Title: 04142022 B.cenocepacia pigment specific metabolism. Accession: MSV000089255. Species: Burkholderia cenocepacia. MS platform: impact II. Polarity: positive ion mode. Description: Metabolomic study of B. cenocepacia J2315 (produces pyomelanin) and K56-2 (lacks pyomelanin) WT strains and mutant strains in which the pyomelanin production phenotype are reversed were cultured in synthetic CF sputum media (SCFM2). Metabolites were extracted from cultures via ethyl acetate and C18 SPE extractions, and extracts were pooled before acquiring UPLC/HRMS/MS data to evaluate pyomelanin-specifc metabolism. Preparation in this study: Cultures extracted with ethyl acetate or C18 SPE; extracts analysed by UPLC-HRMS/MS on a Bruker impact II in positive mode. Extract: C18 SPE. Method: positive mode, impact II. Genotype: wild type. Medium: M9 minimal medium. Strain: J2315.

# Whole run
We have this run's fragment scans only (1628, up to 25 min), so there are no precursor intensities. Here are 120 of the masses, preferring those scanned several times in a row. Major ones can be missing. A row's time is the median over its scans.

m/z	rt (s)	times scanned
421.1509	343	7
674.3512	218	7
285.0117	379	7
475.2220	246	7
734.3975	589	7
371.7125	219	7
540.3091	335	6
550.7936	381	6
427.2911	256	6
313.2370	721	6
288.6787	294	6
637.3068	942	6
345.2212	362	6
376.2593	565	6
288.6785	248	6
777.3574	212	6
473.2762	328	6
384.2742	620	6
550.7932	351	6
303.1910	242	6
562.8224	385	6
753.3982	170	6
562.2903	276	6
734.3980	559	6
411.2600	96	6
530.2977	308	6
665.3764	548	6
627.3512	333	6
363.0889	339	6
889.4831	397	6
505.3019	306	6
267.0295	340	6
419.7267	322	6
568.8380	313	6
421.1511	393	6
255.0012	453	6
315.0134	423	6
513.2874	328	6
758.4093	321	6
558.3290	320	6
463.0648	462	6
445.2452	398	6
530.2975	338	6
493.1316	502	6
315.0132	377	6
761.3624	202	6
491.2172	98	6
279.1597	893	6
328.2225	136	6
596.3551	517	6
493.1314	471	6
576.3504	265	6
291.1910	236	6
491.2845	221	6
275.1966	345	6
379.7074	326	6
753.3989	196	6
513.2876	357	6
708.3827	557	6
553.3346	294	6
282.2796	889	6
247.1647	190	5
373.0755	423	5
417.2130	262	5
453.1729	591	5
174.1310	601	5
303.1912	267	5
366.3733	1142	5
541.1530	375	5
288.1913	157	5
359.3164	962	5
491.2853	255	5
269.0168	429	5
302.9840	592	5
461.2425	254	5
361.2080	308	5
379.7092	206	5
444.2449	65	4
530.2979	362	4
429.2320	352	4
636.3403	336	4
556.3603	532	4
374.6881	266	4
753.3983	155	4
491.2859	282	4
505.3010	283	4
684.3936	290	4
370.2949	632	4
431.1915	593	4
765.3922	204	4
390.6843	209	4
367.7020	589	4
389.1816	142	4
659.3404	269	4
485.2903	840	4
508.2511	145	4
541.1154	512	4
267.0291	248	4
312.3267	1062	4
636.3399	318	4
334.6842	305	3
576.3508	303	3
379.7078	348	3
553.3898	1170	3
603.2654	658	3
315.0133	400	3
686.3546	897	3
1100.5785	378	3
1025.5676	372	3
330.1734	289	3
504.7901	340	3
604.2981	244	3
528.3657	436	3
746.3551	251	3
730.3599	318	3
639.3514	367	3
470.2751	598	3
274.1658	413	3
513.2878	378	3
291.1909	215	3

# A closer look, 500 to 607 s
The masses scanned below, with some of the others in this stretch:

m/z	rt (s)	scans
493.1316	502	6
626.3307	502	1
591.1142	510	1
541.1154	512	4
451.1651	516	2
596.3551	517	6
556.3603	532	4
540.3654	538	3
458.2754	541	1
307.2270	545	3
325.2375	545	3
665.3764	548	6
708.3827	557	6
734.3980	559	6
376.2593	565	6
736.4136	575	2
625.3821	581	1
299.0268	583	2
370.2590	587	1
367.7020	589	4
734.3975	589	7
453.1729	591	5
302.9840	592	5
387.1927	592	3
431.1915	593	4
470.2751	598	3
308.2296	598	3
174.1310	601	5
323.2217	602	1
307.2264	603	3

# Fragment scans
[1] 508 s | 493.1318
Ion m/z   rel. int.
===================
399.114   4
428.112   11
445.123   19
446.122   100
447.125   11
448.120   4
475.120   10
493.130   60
Candidate ion formulas, none certain: C25H22FN4O4S+ 0.25; C22H20F3N4O6+ 0.20. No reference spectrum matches.

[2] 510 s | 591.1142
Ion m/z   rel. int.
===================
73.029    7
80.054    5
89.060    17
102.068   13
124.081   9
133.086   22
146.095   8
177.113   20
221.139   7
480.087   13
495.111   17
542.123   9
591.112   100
By mass alone: 89.060 C4H9O2+, 73.029 C3H5O2+. Commonly read as 89.060 (polyethylene glycol unit), though other structures fit. No confident formula. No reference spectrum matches.

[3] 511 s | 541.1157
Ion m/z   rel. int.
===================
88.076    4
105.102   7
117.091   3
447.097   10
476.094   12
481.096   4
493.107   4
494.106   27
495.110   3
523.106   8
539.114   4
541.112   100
Neutral losses: H2O to 523.106, C2H4O2 to 481.096. By mass alone: 105.102 C4H13N2O+, 88.076 C4H10NO+. No confident formula. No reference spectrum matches.

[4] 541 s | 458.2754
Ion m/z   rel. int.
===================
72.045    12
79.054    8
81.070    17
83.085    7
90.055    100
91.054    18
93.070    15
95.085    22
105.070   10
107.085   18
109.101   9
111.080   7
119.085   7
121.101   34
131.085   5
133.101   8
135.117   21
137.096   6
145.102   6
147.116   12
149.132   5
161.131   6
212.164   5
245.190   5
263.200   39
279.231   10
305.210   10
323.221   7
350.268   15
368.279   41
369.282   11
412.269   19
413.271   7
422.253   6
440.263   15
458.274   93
C23H40NO8+; most likely C23H39NO8 as [M+H]+. No structure assigned.
Peak formulas, by exact mass: 458.274 C23H40NO8+ (precursor) | 440.263 C23H38NO7+ | 422.253 C23H36NO6+ | 412.269 C22H38NO6+ | 368.279 C21H38NO4+ | 350.268 C21H36NO3+ | 323.221 C19H31O4+ | 305.210 C19H29O3+ | 263.200 C17H27O2+ | 245.190 C17H25O+ | 212.164 C12H22NO2+ | 149.132 C11H17+ | 147.116 C11H15+ | 145.102 C11H13+ | 137.096 C9H13O+ | 135.117 C10H15+ | 133.101 C10H13+ | 131.085 C10H11+ | 121.101 C9H13+ | 119.085 C9H11+ | 111.080 C7H11O+ | 109.101 C8H13+ | 107.085 C8H11+ | 105.070 C8H9+ | 95.085 C7H11+ | 93.070 C7H9+ | 91.054 C7H7+ | 90.055 C3H8NO2+ | 83.085 C6H11+ | 81.070 C6H9+ | 79.054 C6H7+ | 72.045 C3H6NO+

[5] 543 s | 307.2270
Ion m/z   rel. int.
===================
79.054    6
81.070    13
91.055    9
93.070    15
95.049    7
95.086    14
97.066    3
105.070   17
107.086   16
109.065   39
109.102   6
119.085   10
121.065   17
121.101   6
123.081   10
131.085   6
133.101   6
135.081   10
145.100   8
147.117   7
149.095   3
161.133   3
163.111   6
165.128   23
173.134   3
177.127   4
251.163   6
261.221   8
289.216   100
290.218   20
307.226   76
Composition C19H31O3+; not identified further.
Peak formulas, by exact mass: 307.226 C19H31O3+ (precursor) | 289.216 C19H29O2+ | 261.221 C18H29O+ | 251.163 C15H23O3+ | 177.127 C12H17O+ | 165.128 C11H17O+ | 163.111 C11H15O+ | 147.117 C11H15+ | 135.081 C9H11O+ | 133.101 C10H13+ | 131.085 C10H11+ | 123.081 C8H11O+ | 121.101 C9H13+ | 121.065 C8H9O+ | 119.085 C9H11+ | 109.102 C8H13+ | 109.065 C7H9O+ | 107.086 C8H11+ | 105.070 C8H9+ | 95.086 C7H11+ | 95.049 C6H7O+ | 93.070 C7H9+ | 91.055 C7H7+ | 81.070 C6H9+ | 79.054 C6H7+

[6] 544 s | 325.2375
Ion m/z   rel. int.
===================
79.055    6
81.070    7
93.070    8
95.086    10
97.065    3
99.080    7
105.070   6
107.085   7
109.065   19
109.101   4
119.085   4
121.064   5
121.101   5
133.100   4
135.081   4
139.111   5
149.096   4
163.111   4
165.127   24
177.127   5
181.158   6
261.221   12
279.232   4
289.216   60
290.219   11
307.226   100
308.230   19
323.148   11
C19H33O4+; most likely C19H32O4 as [M+H]+. No structure assigned.
Peak formulas, by exact mass: 307.226 C19H31O3+ | 289.216 C19H29O2+ | 279.232 C18H31O2+ | 261.221 C18H29O+ | 177.127 C12H17O+ | 165.127 C11H17O+ | 139.111 C9H15O+ | 135.081 C9H11O+ | 121.101 C9H13+ | 121.064 C8H9O+ | 109.065 C7H9O+ | 107.085 C8H11+ | 105.070 C8H9+ | 99.080 C6H11O+ | 95.086 C7H11+ | 93.070 C7H9+ | 81.070 C6H9+ | 79.055 C6H7+

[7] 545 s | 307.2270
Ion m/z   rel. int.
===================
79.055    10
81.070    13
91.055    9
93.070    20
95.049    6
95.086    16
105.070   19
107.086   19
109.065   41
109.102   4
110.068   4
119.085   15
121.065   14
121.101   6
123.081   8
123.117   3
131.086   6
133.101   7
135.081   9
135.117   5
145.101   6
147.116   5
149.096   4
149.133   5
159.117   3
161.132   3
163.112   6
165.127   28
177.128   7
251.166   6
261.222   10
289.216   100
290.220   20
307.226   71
Elutes with scan 6, and together they fit one molecule, C19H32O4, as [M+H]+ there and [M+H-H2O]+ here. The ion is then C19H31O3+.
Peak formulas, by exact mass: 307.226 C19H31O3+ (precursor) | 289.216 C19H29O2+ | 261.222 C18H29O+ | 177.128 C12H17O+ | 165.127 C11H17O+ | 163.112 C11H15O+ | 149.133 C11H17+ | 149.096 C10H13O+ | 147.116 C11H15+ | 145.101 C11H13+ | 135.117 C10H15+ | 135.081 C9H11O+ | 133.101 C10H13+ | 131.086 C10H11+ | 123.081 C8H11O+ | 121.101 C9H13+ | 121.065 C8H9O+ | 119.085 C9H11+ | 109.102 C8H13+ | 109.065 C7H9O+ | 107.086 C8H11+ | 105.070 C8H9+ | 95.086 C7H11+ | 95.049 C6H7O+ | 93.070 C7H9+ | 91.055 C7H7+ | 81.070 C6H9+ | 79.055 C6H7+

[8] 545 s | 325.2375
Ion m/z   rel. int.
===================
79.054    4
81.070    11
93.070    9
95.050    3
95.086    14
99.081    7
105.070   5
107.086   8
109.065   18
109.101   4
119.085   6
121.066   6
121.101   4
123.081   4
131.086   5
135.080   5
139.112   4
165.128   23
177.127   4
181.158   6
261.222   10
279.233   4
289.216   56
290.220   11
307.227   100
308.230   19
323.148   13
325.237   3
C19H33O4+; most likely C19H32O4 as [M+H]+. No structure assigned.
Peak formulas, by exact mass: 325.237 C19H33O4+ (precursor) | 307.227 C19H31O3+ | 289.216 C19H29O2+ | 261.222 C18H29O+ | 181.158 C12H21O+ | 165.128 C11H17O+ | 135.080 C9H11O+ | 131.086 C10H11+ | 123.081 C8H11O+ | 121.101 C9H13+ | 121.066 C8H9O+ | 119.085 C9H11+ | 109.101 C8H13+ | 109.065 C7H9O+ | 107.086 C8H11+ | 105.070 C8H9+ | 99.081 C6H11O+ | 95.086 C7H11+ | 93.070 C7H9+ | 81.070 C6H9+ | 79.054 C6H7+

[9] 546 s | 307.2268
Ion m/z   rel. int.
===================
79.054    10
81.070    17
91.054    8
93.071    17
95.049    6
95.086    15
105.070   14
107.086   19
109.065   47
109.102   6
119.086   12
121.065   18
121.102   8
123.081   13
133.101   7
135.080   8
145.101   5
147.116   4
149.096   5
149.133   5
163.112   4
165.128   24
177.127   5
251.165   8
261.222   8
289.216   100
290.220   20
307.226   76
Elutes with scan 6, and the two masses fit one molecule, C19H32O4, as [M+H]+ there and [M+H-H2O]+ here. The ion is then C19H31O3+.
Peak formulas, by exact mass: 307.226 C19H31O3+ (precursor) | 289.216 C19H29O2+ | 261.222 C18H29O+ | 251.165 C15H23O3+ | 177.127 C12H17O+ | 165.128 C11H17O+ | 163.112 C11H15O+ | 149.133 C11H17+ | 149.096 C10H13O+ | 145.101 C11H13+ | 135.080 C9H11O+ | 133.101 C10H13+ | 123.081 C8H11O+ | 121.102 C9H13+ | 121.065 C8H9O+ | 119.086 C9H11+ | 109.102 C8H13+ | 109.065 C7H9O+ | 107.086 C8H11+ | 105.070 C8H9+ | 95.086 C7H11+ | 95.049 C6H7O+ | 93.071 C7H9+ | 91.054 C7H7+ | 81.070 C6H9+ | 79.054 C6H7+

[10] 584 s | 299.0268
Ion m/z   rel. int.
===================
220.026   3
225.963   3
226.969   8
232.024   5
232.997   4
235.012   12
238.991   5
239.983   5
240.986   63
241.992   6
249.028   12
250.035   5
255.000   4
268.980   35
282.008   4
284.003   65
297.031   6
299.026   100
Candidate ion formulas, none certain: C7H12N2O9P+ 0.14. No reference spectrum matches.

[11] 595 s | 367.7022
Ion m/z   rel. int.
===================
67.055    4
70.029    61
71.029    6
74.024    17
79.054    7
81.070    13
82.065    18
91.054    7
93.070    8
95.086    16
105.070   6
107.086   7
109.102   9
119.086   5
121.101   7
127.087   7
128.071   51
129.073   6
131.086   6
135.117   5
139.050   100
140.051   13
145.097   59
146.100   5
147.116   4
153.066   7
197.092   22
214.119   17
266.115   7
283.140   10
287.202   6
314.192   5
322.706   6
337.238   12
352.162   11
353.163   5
By mass alone: 145.097 C6H13N2O2+, 139.050 C6H7N2O2+, 131.086 C10H11+, 127.087 C6H11N2O+, 121.101 C9H13+, 119.086 C9H11+, 109.102 C8H13+, 107.086 C8H11+, 105.070 C8H9+, 95.086 C7H11+, 93.070 C7H9+, 91.054 C7H7+, 82.065 C5H8N+, 81.070 C6H9+, 79.054 C6H7+, 74.024 C2H4NO2+, 70.029 C3H4NO+. No confident formula. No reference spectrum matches.

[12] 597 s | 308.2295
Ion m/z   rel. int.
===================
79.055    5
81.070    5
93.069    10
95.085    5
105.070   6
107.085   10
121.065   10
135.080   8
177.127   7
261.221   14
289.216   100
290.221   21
Best ion formula, uncertain: C19H31O3+. The selected precursor is its M+1 isotope peak.

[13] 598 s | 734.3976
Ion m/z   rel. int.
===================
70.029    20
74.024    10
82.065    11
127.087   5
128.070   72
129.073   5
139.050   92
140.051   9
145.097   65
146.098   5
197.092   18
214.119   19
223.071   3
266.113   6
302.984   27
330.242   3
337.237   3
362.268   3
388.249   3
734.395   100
By mass alone: 145.097 C6H13N2O2+, 139.050 C6H7N2O2+, 82.065 C5H8N+, 74.024 C2H4NO2+, 70.029 C3H4NO+. No confident formula. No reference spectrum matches.

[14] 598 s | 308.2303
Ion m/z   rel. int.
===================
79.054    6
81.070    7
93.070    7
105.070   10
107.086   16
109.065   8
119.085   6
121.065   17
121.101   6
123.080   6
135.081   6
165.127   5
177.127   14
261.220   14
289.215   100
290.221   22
Composition C19H31O3+; not identified further. The selected precursor is its M+1 isotope peak.

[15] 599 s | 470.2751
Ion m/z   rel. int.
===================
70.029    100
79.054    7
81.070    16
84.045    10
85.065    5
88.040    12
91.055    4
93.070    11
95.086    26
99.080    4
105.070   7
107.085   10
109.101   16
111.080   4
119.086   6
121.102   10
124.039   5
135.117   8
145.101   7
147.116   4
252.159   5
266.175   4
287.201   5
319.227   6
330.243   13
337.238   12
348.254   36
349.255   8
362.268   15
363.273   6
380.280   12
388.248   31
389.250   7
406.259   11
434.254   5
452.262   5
Best ion formula, uncertain: C24H40NO8+.
Peak formulas, by exact mass: 434.254 C24H36NO6+ | 406.259 C23H36NO5+ | 388.248 C23H34NO4+ | 380.280 C22H38NO4+ | 362.268 C22H36NO3+ | 348.254 C21H34NO3+ | 337.238 C20H33O4+ | 330.243 C21H32NO2+ | 319.227 C20H31O3+ | 287.201 C19H27O2+ | 266.175 C15H24NO3+ | 252.159 C14H22NO3+ | 145.101 C11H13+ | 135.117 C10H15+ | 124.039 C6H6NO2+ | 121.102 C9H13+ | 119.086 C9H11+ | 111.080 C7H11O+ | 109.101 C8H13+ | 107.085 C8H11+ | 105.070 C8H9+ | 99.080 C6H11O+ | 95.086 C7H11+ | 93.070 C7H9+ | 91.055 C7H7+ | 88.040 C3H6NO2+ | 85.065 C5H9O+ | 84.045 C4H6NO+ | 81.070 C6H9+ | 79.054 C6H7+ | 70.029 C3H4NO+

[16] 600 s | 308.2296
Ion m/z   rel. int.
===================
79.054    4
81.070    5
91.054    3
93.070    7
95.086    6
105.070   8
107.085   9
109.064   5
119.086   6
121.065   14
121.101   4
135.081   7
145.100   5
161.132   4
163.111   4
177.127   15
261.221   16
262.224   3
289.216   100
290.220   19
Best ion formula, uncertain: C19H31O3+. The selected precursor is its M+1 isotope peak.

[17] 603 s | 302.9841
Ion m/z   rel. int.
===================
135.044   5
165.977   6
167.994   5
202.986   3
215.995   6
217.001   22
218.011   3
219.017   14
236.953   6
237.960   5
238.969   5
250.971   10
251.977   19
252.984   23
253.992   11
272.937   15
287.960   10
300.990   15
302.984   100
Reads as metal adduct ion.

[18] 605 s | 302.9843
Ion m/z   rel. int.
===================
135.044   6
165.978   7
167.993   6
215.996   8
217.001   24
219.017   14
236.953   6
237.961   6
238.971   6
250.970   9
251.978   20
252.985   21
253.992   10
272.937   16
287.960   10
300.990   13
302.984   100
Reads as metal adduct ion.

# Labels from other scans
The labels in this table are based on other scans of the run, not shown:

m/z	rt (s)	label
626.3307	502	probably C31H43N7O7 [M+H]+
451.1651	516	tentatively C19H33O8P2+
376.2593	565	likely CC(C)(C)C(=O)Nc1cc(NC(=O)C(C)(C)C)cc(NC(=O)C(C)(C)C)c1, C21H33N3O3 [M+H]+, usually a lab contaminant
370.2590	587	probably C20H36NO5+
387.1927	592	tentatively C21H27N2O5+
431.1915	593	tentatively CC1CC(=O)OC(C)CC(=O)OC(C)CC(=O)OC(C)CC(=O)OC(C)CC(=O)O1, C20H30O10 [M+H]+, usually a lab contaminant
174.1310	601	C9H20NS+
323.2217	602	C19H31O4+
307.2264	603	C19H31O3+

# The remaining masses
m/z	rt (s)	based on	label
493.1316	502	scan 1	unlabelled
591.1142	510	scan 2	unlabelled
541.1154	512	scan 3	unlabelled
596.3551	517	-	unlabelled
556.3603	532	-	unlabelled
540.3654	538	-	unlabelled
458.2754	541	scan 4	probably C23H39NO8 [M+H]+
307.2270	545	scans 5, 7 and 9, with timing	probably [M+H-H2O]+ of the molecule that gives 325.2375 (C19H32O4)
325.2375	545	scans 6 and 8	probably C19H32O4 [M+H]+
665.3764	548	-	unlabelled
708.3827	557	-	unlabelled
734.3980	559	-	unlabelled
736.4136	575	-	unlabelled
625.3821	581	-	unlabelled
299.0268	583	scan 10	unlabelled
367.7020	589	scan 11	unlabelled
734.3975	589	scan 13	unlabelled
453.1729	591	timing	probably [M+Na]+ of the molecule that gives 431.1915 (C20H30O10), usually a lab contaminant
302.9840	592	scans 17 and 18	probably a metal adduct ion
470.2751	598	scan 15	tentatively C24H40NO8+
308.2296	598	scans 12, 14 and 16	perhaps an isotope peak of C19H31O3+

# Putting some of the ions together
- At 545 s, 2 masses probably come from one molecule, C19H32O4: 325.2375 [M+H]+ and 307.2270 [M+H-H2O]+.
- At 593 s, 2 masses probably come from one molecule, tentatively CC1CC(=O)OC(C)CC(=O)OC(C)CC(=O)OC(C)CC(=O)OC(C)CC(=O)O1 (C20H30O10), usually a lab contaminant: 431.1915 [M+H]+ and 453.1729 [M+Na]+.